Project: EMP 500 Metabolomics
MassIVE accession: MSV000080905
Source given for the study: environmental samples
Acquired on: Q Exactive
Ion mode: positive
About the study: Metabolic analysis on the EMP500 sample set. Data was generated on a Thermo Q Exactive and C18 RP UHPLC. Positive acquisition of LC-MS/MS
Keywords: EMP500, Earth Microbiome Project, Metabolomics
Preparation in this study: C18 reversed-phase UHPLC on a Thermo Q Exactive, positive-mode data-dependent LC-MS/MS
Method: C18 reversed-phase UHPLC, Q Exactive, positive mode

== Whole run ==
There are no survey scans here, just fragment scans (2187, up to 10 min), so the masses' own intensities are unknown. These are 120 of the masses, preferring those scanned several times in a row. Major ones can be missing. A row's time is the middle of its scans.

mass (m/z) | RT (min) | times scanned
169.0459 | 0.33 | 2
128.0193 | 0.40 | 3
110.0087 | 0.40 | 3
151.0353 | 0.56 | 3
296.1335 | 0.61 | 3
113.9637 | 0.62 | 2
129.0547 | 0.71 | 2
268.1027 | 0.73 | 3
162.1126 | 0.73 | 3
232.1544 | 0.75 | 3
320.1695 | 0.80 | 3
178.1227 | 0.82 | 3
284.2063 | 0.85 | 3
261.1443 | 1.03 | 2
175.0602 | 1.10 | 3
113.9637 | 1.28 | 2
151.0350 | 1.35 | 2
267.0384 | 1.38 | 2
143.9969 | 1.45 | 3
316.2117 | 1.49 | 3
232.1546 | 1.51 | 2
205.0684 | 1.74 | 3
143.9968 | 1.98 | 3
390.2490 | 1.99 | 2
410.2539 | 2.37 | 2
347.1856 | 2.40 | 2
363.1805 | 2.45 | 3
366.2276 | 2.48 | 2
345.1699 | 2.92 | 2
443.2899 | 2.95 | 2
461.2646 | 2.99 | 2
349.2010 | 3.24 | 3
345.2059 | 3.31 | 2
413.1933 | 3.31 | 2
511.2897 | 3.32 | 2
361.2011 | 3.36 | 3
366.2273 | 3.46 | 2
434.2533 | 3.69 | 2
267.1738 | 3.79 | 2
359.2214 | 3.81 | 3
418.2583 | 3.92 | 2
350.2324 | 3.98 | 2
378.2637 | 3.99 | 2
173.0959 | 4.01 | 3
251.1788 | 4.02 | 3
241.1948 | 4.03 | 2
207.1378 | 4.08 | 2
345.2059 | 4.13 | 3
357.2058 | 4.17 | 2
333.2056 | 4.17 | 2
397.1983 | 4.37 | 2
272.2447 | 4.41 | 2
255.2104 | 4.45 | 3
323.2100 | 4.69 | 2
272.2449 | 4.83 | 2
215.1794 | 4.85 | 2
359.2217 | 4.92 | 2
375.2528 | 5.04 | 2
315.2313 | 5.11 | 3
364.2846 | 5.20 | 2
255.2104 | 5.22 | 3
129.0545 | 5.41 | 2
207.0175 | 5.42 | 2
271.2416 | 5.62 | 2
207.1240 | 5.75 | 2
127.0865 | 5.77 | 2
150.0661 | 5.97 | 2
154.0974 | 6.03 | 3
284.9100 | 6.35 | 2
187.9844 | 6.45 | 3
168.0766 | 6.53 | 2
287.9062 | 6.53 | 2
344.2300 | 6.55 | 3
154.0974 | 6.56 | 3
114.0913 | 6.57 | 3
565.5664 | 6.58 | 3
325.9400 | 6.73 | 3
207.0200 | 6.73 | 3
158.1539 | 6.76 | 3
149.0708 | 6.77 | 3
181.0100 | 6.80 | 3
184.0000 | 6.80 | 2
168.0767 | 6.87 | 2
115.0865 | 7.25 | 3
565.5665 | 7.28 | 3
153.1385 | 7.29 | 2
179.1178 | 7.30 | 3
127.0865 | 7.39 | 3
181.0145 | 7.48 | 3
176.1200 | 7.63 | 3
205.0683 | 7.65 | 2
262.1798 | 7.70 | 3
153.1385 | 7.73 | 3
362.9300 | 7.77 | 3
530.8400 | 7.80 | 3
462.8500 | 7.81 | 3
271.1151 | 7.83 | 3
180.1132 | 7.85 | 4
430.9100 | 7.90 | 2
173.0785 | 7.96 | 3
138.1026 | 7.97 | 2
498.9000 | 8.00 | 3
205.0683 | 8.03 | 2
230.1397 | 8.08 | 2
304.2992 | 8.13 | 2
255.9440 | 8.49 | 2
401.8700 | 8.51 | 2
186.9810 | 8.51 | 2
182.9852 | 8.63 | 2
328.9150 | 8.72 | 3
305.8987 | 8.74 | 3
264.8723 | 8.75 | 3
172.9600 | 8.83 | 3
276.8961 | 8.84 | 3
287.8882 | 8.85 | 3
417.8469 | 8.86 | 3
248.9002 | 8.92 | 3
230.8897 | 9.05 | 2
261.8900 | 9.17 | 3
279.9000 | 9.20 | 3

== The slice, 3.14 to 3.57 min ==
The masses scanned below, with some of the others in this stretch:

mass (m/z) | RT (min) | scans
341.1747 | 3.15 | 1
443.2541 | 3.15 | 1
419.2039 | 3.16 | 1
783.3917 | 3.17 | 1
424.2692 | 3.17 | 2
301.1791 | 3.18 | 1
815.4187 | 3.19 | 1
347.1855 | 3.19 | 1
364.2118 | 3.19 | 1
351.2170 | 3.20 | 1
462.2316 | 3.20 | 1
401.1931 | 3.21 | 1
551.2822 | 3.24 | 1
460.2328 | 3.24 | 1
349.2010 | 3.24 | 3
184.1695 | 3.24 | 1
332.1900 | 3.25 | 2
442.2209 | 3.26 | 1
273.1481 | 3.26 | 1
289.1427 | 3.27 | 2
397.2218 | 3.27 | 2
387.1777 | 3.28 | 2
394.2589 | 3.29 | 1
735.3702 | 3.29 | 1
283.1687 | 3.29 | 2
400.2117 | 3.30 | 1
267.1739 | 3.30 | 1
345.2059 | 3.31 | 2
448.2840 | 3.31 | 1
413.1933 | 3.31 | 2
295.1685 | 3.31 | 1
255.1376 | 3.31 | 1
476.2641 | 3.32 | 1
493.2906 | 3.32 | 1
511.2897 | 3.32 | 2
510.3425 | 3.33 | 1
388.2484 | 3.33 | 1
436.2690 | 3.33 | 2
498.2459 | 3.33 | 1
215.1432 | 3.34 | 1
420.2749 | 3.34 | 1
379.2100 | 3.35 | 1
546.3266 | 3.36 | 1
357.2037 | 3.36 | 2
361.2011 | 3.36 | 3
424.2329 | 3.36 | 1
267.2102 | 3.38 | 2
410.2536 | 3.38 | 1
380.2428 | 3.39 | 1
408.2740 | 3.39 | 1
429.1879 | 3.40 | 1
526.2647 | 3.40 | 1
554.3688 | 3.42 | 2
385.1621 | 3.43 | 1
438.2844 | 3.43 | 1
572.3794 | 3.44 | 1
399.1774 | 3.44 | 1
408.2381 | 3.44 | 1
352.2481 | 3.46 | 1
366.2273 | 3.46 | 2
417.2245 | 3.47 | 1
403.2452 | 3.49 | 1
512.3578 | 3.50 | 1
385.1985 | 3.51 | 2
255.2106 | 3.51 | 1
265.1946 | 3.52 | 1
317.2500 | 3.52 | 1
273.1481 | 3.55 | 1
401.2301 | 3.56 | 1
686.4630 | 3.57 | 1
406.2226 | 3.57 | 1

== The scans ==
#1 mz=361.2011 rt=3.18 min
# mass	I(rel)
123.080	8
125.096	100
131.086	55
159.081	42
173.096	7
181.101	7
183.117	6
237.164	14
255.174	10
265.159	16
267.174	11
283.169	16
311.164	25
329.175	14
The ion is C21H29O5+.
Peaks:
329.175: C20H25O4+ (loss of CH4O)
311.164: C20H23O3+
283.169: C19H23O2+ (loss of C2H6O3)
267.174: C19H23O+ (loss of C2H6O4)
265.159: C19H21O+
255.174: C18H23O+
237.164: C18H21+
183.117: C14H15+
181.101: C14H13+
173.096: C12H13O+
159.081: C11H11O+
131.086: C10H11+
125.096: C8H13O+
123.080: C8H11O+

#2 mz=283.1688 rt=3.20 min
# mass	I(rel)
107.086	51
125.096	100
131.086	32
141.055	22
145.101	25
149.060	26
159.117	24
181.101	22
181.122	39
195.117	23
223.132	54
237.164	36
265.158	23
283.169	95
The ion is C19H23O2+.
Peaks:
283.169: C19H23O2+ (precursor)
265.158: C19H21O+ (loss of H2O)
237.164: C18H21+ (loss of CH2O2)
195.117: C15H15+ (loss of C4H8O2)
181.122: C11H17O2+
181.101: C14H13+
159.117: C12H15+
149.060: C9H9O2+
145.101: C11H13+
131.086: C10H11+
125.096: C8H13O+
107.086: C8H11+

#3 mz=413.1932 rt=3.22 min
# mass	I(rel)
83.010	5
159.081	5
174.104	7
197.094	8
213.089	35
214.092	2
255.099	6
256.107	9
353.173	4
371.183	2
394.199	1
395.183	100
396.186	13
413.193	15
Tentative composition C22H30NaO6+.
Peaks:
413.193: C22H30NaO6+ (precursor)
395.183: C22H28NaO5+ (loss of H2O)
255.099: C14H16NaO3+
213.089: C12H14NaO2+
197.094: C12H14NaO+
159.081: C11H11O+
83.010: C2H4NaO2+

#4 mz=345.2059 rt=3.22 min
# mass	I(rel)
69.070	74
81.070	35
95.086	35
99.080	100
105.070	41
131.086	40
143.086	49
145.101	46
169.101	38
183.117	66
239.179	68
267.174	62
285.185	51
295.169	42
The ion is C21H29O4+.
Peaks:
295.169: C20H23O2+
285.185: C19H25O2+ (loss of C2H4O2)
267.174: C19H23O+ (loss of C2H6O3)
239.179: C18H23+
183.117: C14H15+
169.101: C13H13+
145.101: C11H13+
143.086: C11H11+
131.086: C10H11+
105.070: C8H9+
99.080: C6H11O+
95.086: C7H11+
81.070: C6H9+
69.070: C5H9+

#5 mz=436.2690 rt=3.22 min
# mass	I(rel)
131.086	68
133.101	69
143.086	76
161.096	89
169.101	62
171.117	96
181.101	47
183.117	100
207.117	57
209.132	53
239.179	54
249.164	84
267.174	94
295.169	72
The ion is C24H38NO6+.
Peaks:
239.179: C18H23+
209.132: C16H17+
207.117: C16H15+
183.117: C14H15+
181.101: C14H13+
171.117: C13H15+
169.101: C13H13+
161.096: C11H13O+
143.086: C11H11+
133.101: C10H13+
131.086: C10H11+

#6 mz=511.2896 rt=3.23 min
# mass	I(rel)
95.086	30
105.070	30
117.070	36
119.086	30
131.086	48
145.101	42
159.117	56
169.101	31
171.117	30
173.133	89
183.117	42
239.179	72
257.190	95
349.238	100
Tentatively the lipid MGMG 18:5 (C27H42O9, [M+H]+).
Peaks:
349.238: C21H33O4+
257.190: C18H25O+
239.179: C18H23+
183.117: C14H15+
173.133: C13H17+
171.117: C13H15+
169.101: C13H13+
159.117: C12H15+
145.101: C11H13+
131.086: C10H11+
119.086: C9H11+
117.070: C9H9+
105.070: C8H9+
95.086: C7H11+

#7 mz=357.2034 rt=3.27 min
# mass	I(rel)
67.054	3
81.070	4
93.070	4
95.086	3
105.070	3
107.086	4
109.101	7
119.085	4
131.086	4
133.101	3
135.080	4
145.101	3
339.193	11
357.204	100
Likely formula C20H30O4 ([M+Na]+, ion C20H30NaO4+).
Peaks:
357.204: C20H30NaO4+ (precursor)
339.193: C20H28NaO3+ (loss of H2O)
145.101: C11H13+
135.080: C9H11O+
133.101: C10H13+
131.086: C10H11+
119.085: C9H11+
109.101: C8H13+
107.086: C8H11+
105.070: C8H9+
95.086: C7H11+
93.070: C7H9+
81.070: C6H9+
67.054: C5H7+

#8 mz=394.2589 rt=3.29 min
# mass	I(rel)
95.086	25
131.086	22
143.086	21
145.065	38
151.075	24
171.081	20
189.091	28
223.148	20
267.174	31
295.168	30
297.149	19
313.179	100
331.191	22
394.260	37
Tentative composition C22H36NO5+.
Peaks:
394.260: C22H36NO5+ (precursor)
331.191: C20H27O4+
313.179: C20H25O3+
295.168: C20H23O2+
267.174: C19H23O+
189.091: C12H13O2+
171.081: C12H11O+
151.075: C9H11O2+
145.065: C10H9O+
143.086: C11H11+
131.086: C10H11+
95.086: C7H11+

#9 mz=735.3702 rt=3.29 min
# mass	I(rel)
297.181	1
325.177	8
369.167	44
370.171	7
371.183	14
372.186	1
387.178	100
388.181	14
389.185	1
Tentative composition C40H56NaO11+.
Peaks:
371.183: C20H28NaO5+
369.167: C20H26NaO5+
325.177: C19H26NaO3+

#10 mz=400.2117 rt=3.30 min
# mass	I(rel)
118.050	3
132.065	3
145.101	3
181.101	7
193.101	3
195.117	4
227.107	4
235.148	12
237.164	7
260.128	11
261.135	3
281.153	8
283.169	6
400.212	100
Tentative composition C23H30NO5+.
Peaks:
400.212: C23H30NO5+ (precursor)
283.169: C19H23O2+
281.153: C19H21O2+
261.135: C15H19NO3+•
260.128: C15H18NO3+
237.164: C18H21+
235.148: C18H19+
227.107: C15H15O2+
195.117: C15H15+
193.101: C15H13+
181.101: C14H13+
145.101: C11H13+
132.065: C5H10NO3+
118.050: C4H8NO3+

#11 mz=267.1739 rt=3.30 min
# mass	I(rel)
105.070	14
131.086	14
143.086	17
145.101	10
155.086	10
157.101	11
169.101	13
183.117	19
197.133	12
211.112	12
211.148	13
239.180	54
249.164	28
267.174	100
The ion is C19H23O+.
Peaks:
267.174: C19H23O+ (precursor)
249.164: C19H21+ (loss of H2O)
239.180: C18H23+ (loss of CO)
211.148: C16H19+ (loss of C3H4O)
211.112: C15H15O+ (loss of C4H8)
197.133: C15H17+ (loss of C4H6O)
183.117: C14H15+ (loss of C5H8O)
169.101: C13H13+ (loss of C6H10O)
157.101: C12H13+
155.086: C12H11+
145.101: C11H13+
143.086: C11H11+
131.086: C10H11+
105.070: C8H9+

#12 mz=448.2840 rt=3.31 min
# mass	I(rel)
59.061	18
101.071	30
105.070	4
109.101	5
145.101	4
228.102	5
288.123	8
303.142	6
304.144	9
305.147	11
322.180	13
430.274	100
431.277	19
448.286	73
Tentative composition C29H38NO3+.
Peaks:
448.286: C29H38NO3+ (precursor)
430.274: C29H36NO2+ (loss of H2O)
322.180: C21H24NO2+
228.102: C14H14NO2+
145.101: C11H13+
109.101: C8H13+
105.070: C8H9+
Candidates for C29H37NO3 [M+H]+, with the chance of each:
Lilopristone, CN(C)c1ccc(C2CC3(C)C(CCC3(O)C=CCO)C3CCC4=CC(=O)CCC4=C23)cc1: 0.47
not listed: 0.53

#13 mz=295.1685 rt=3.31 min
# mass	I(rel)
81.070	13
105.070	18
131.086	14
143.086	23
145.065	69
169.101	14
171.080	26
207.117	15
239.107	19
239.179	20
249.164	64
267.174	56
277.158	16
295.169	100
The ion is C20H23O2+.
Peaks:
295.169: C20H23O2+ (precursor)
277.158: C20H21O+ (loss of H2O)
267.174: C19H23O+ (loss of CO)
249.164: C19H21+ (loss of CH2O2)
239.179: C18H23+ (loss of C2O2)
239.107: C16H15O2+ (loss of C4H8)
207.117: C16H15+ (loss of C4H8O2)
171.080: C12H11O+
169.101: C13H13+
145.065: C10H9O+
143.086: C11H11+
131.086: C10H11+
105.070: C8H9+
81.070: C6H9+

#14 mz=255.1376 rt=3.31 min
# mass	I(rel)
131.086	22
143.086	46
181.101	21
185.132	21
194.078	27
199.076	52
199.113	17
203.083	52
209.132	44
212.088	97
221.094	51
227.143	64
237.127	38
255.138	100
The ion is C17H19O2+.
Peaks:
255.138: C17H19O2+ (precursor)
237.127: C17H17O+ (loss of H2O)
227.143: C16H19O+ (loss of CO)
209.132: C16H17+ (loss of CH2O2)
199.076: C13H11O2+ (loss of C4H8)
185.132: C14H17+ (loss of C3H2O2)
181.101: C14H13+ (loss of C3H6O2)
143.086: C11H11+
131.086: C10H11+

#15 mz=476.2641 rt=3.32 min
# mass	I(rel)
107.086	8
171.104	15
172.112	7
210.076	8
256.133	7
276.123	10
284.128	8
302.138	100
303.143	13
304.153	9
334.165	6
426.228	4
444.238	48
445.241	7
Tentative composition C26H38NO7+.
Peaks:
444.238: C25H34NO6+ (loss of CH4O)
426.228: C25H32NO5+
334.165: C18H24NO5+
304.153: C17H22NO4+
302.138: C17H20NO4+
284.128: C17H18NO3+
276.123: C15H18NO4+
256.133: C16H18NO2+
210.076: C10H12NO4+
172.112: C12H14N+
171.104: C12H13N+•
107.086: C8H11+

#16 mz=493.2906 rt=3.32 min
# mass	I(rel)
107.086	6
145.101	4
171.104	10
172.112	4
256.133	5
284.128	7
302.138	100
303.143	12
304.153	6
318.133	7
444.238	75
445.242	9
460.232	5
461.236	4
Likely formula C26H37NO7 ([M+NH4]+, ion C26H41N2O7+).
Peaks:
444.238: C25H34NO6+
318.133: C17H20NO5+
304.153: C17H22NO4+
302.138: C17H20NO4+
256.133: C16H18NO2+
172.112: C12H14N+
171.104: C12H13N+•
107.086: C8H11+

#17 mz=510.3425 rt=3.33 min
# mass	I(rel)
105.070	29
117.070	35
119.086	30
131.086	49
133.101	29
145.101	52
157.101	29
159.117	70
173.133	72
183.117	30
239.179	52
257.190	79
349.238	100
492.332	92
Tentative composition C28H48NO7+.
Peaks:
492.332: C28H46NO6+ (loss of H2O)
349.238: C21H33O4+
257.190: C18H25O+
239.179: C18H23+
183.117: C14H15+
173.133: C13H17+
159.117: C12H15+
157.101: C12H13+
145.101: C11H13+
133.101: C10H13+
131.086: C10H11+
119.086: C9H11+
117.070: C9H9+
105.070: C8H9+

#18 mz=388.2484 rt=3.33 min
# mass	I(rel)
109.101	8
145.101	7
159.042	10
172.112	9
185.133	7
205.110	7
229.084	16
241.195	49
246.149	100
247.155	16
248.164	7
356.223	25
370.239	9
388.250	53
Tentative composition C23H34NO4+.
Peaks:
388.250: C23H34NO4+ (precursor)
370.239: C23H32NO3+ (loss of H2O)
356.223: C22H30NO3+ (loss of CH4O)
248.164: C15H22NO2+
246.149: C15H20NO2+
241.195: C18H25+
185.133: C14H17+
172.112: C12H14N+
145.101: C11H13+
109.101: C8H13+

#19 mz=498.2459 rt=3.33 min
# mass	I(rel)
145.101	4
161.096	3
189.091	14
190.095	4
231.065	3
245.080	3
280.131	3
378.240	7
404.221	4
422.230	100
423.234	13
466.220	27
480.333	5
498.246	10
Elutes with scan 16, and the two masses fit one molecule, C26H37NO7, as [M+NH4]+ there and [M+Na]+ here. That would make the ion C26H37NNaO7+.
Peaks:
498.246: C26H37NNaO7+ (precursor)
466.220: C25H33NNaO6+ (loss of CH4O)
378.240: C23H33NNaO2+
189.091: C12H13O2+

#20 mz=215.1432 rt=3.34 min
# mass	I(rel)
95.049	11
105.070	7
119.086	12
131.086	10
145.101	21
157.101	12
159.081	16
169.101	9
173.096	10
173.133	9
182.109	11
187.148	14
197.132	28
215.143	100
The ion is C15H19O+.
Peaks:
215.143: C15H19O+ (precursor)
197.132: C15H17+ (loss of H2O)
187.148: C14H19+ (loss of CO)
182.109: C14H14+•
173.133: C13H17+ (loss of C2H2O)
173.096: C12H13O+ (loss of C3H6)
169.101: C13H13+ (loss of C2H6O)
159.081: C11H11O+ (loss of C4H8)
157.101: C12H13+ (loss of C3H6O)
145.101: C11H13+ (loss of C4H6O)
131.086: C10H11+ (loss of C5H8O)
119.086: C9H11+ (loss of C6H8O)
105.070: C8H9+
95.049: C6H7O+

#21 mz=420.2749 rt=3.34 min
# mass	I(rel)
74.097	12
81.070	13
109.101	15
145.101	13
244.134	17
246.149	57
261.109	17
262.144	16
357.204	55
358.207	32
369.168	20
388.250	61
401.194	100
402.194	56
The ion is C24H38NO5+. A better scan would help confirm this.

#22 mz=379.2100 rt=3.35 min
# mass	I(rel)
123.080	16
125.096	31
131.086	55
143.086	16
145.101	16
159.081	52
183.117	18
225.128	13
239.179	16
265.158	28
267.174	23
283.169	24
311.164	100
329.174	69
Likely formula C21H30O6 ([M+H]+, ion C21H31O6+).
Peaks:
329.174: C20H25O4+
311.164: C20H23O3+
283.169: C19H23O2+
267.174: C19H23O+
265.158: C19H21O+
239.179: C18H23+
183.117: C14H15+
159.081: C11H11O+
145.101: C11H13+
143.086: C11H11+
131.086: C10H11+
125.096: C8H13O+
123.080: C8H11O+

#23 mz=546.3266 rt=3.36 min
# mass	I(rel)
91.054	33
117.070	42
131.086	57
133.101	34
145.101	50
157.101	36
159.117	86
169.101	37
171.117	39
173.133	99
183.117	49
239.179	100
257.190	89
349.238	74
Likely formula C27H44O10 ([M+NH4]+, ion C27H48NO10+).
Peaks:
349.238: C21H33O4+
257.190: C18H25O+
239.179: C18H23+
183.117: C14H15+
173.133: C13H17+
171.117: C13H15+
169.101: C13H13+
159.117: C12H15+
157.101: C12H13+
145.101: C11H13+
133.101: C10H13+
131.086: C10H11+
117.070: C9H9+
91.054: C7H7+

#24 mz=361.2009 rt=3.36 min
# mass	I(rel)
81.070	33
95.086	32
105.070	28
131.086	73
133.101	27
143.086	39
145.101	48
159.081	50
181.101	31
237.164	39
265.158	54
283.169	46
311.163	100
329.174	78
The ion is C21H29O5+.
Peaks:
329.174: C20H25O4+ (loss of CH4O)
311.163: C20H23O3+
283.169: C19H23O2+ (loss of C2H6O3)
265.158: C19H21O+
237.164: C18H21+
181.101: C14H13+
159.081: C11H11O+
145.101: C11H13+
143.086: C11H11+
133.101: C10H13+
131.086: C10H11+
105.070: C8H9+
95.086: C7H11+
81.070: C6H9+

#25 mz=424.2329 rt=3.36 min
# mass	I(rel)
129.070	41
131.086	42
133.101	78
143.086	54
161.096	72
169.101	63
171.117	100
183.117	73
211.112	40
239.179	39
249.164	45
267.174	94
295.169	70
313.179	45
Likely formula C22H30O7 ([M+NH4]+, ion C22H34NO7+).
Peaks:
313.179: C20H25O3+
295.169: C20H23O2+
267.174: C19H23O+
249.164: C19H21+
239.179: C18H23+
211.112: C15H15O+
183.117: C14H15+
171.117: C13H15+
169.101: C13H13+
161.096: C11H13O+
143.086: C11H11+
133.101: C10H13+
131.086: C10H11+
129.070: C10H9+

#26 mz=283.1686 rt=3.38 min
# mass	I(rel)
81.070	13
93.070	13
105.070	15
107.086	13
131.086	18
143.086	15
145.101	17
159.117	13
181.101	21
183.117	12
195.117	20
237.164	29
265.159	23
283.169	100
The ion is C19H23O2+.
Peaks:
283.169: C19H23O2+ (precursor)
265.159: C19H21O+ (loss of H2O)
237.164: C18H21+ (loss of CH2O2)
195.117: C15H15+ (loss of C4H8O2)
183.117: C14H15+
181.101: C14H13+
159.117: C12H15+
145.101: C11H13+
143.086: C11H11+
131.086: C10H11+
107.086: C8H11+
105.070: C8H9+
93.070: C7H9+
81.070: C6H9+

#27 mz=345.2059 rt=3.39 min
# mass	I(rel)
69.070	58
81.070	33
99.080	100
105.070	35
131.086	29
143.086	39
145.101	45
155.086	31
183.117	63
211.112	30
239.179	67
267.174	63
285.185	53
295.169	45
The ion is C21H29O4+.
Peaks:
295.169: C20H23O2+
285.185: C19H25O2+ (loss of C2H4O2)
267.174: C19H23O+ (loss of C2H6O3)
239.179: C18H23+
211.112: C15H15O+
183.117: C14H15+
155.086: C12H11+
145.101: C11H13+
143.086: C11H11+
131.086: C10H11+
105.070: C8H9+
99.080: C6H11O+
81.070: C6H9+
69.070: C5H9+

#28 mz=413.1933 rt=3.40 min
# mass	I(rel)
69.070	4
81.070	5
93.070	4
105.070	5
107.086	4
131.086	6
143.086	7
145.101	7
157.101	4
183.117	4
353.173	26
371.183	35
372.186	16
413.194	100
Likely formula C22H30O6 ([M+Na]+, ion C22H30NaO6+).
Peaks:
413.194: C22H30NaO6+ (precursor)
371.183: C20H28NaO5+ (loss of C2H2O)
353.173: C20H26NaO4+ (loss of C2H4O2)
183.117: C14H15+
157.101: C12H13+
145.101: C11H13+
143.086: C11H11+
131.086: C10H11+
107.086: C8H11+
105.070: C8H9+
93.070: C7H9+
81.070: C6H9+
69.070: C5H9+

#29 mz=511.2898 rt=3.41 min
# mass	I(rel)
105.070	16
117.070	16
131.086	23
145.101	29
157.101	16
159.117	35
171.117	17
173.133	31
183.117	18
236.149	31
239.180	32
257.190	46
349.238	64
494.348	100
Comes out with scan 23, and together they fit one molecule, C27H44O10, as [M+NH4]+ there and [M+H-H2O]+ here. The ion is then C27H43O9+.
Peaks:
349.238: C21H33O4+
257.190: C18H25O+
239.180: C18H23+
183.117: C14H15+
173.133: C13H17+
171.117: C13H15+
159.117: C12H15+
157.101: C12H13+
145.101: C11H13+
131.086: C10H11+
117.070: C9H9+
105.070: C8H9+

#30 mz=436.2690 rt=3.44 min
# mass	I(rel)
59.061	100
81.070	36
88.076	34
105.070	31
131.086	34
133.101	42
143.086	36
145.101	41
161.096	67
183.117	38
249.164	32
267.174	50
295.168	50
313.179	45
The ion is C24H38NO6+.
Peaks:
183.117: C14H15+
161.096: C11H13O+
145.101: C11H13+
143.086: C11H11+
133.101: C10H13+
131.086: C10H11+
105.070: C8H9+
81.070: C6H9+

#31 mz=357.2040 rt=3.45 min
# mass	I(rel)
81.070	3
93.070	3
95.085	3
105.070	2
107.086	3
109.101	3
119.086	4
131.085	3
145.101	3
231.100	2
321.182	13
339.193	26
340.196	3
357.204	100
Likely formula C20H30O4 ([M+Na]+, ion C20H30NaO4+).
Peaks:
357.204: C20H30NaO4+ (precursor)
339.193: C20H28NaO3+ (loss of H2O)
231.100: C12H16NaO3+
145.101: C11H13+
131.085: C10H11+
119.086: C9H11+
109.101: C8H13+
107.086: C8H11+
105.070: C8H9+
95.085: C7H11+
93.070: C7H9+
81.070: C6H9+

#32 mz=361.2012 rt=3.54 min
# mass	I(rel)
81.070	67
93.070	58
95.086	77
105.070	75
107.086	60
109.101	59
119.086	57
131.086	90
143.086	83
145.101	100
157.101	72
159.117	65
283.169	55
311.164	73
The ion is C21H29O5+.
Peaks:
311.164: C20H23O3+
283.169: C19H23O2+ (loss of C2H6O3)
159.117: C12H15+
157.101: C12H13+
145.101: C11H13+
143.086: C11H11+
131.086: C10H11+
119.086: C9H11+
109.101: C8H13+
107.086: C8H11+
105.070: C8H9+
95.086: C7H11+
93.070: C7H9+
81.070: C6H9+

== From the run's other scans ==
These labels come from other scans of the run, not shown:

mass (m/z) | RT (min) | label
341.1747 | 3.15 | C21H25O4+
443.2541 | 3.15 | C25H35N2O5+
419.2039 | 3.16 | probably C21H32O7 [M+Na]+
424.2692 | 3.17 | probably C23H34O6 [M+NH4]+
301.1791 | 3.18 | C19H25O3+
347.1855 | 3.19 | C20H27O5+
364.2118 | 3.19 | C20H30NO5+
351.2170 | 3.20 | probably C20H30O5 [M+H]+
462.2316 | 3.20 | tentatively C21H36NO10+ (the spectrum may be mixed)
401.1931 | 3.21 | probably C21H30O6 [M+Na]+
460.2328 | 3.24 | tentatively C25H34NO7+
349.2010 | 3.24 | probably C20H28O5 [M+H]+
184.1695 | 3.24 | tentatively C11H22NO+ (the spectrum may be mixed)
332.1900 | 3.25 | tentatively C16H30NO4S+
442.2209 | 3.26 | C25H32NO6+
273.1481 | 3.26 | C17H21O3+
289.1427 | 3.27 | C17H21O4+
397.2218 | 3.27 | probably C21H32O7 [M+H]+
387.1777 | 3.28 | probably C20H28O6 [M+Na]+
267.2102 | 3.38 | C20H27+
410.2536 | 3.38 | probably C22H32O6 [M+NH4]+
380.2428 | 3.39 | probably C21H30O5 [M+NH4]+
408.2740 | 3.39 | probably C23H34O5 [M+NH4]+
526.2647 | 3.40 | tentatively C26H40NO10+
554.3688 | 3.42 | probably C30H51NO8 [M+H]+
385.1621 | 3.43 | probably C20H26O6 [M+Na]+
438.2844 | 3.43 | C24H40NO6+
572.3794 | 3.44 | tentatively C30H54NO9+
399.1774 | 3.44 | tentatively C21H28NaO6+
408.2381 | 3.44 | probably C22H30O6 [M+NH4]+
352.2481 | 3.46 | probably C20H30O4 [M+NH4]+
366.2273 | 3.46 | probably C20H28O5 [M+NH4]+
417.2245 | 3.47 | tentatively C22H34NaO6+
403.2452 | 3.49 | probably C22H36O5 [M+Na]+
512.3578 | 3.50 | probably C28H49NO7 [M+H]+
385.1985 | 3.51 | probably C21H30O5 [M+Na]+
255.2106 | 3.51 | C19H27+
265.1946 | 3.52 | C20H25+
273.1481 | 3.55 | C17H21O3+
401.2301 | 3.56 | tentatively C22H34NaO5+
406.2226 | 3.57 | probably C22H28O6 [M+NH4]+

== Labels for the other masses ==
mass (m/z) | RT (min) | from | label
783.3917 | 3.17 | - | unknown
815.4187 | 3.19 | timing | probably [2M+Na]+ of the molecule that gives 397.2218 (C21H32O7)
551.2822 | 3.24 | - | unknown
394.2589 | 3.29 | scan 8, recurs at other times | tentatively C22H36NO5+ (perhaps background, or a peak's tail)
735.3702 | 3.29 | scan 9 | tentatively C40H56NaO11+
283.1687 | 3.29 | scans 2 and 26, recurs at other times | C19H23O2+ (perhaps background, or a peak's tail)
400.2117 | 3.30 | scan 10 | tentatively C23H30NO5+
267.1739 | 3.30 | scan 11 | C19H23O+
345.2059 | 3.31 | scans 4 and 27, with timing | probably [M+H-H2O]+ of the molecule that gives 380.2428 (C21H30O5)
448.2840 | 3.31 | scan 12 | tentatively C29H38NO3+
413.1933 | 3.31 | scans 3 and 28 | probably C22H30O6 [M+Na]+
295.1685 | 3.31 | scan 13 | C20H23O2+
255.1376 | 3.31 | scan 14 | C17H19O2+
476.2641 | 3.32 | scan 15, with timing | probably [M+H]+ of the molecule that gives 493.2906 (C26H37NO7)
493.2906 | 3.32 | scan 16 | probably C26H37NO7 [M+NH4]+
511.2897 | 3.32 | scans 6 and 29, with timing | tentatively MGMG 18:5, C27H42O9 [M+H]+, though it may just be [M+H-H2O]+ of the molecule that gives 546.3266 (C27H44O10)
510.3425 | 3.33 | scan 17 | tentatively C28H48NO7+
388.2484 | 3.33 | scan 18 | tentatively C23H34NO4+
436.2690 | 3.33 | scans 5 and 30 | C24H38NO6+
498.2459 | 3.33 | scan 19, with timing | probably [M+Na]+ of the molecule that gives 493.2906 (C26H37NO7)
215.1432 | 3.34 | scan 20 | C15H19O+
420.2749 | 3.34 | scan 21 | probably C24H38NO5+
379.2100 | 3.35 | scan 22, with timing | probably [M+H-H2O]+ of the molecule that gives 397.2218 (C21H32O7)
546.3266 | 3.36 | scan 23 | probably C27H44O10 [M+NH4]+
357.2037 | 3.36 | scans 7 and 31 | probably C20H30O4 [M+Na]+
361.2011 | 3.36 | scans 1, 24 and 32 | C21H29O5+
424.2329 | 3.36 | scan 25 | probably C22H30O7 [M+NH4]+
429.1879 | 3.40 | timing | probably [M+Na]+ of the molecule that gives 424.2329 (C22H30O7)
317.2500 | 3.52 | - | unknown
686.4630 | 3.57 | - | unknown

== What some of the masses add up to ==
- At 3.27 min, 3 masses probably come from one molecule, C21H32O7: 397.2218 [M+H]+, 379.2100 [M+H-H2O]+ and 815.4187 [2M+Na]+.
- At 3.32 min, 3 masses probably come from one molecule, C26H37NO7: 493.2906 [M+NH4]+, 476.2641 [M+H]+ and 498.2459 [M+Na]+.
- At 3.36 min, 2 masses probably come from one molecule, C22H30O7: 424.2329 [M+NH4]+ and 429.1879 [M+Na]+.
- At 3.39 min, 2 masses probably come from one molecule, C21H30O5: 380.2428 [M+NH4]+ and 345.2059 [M+H-H2O]+.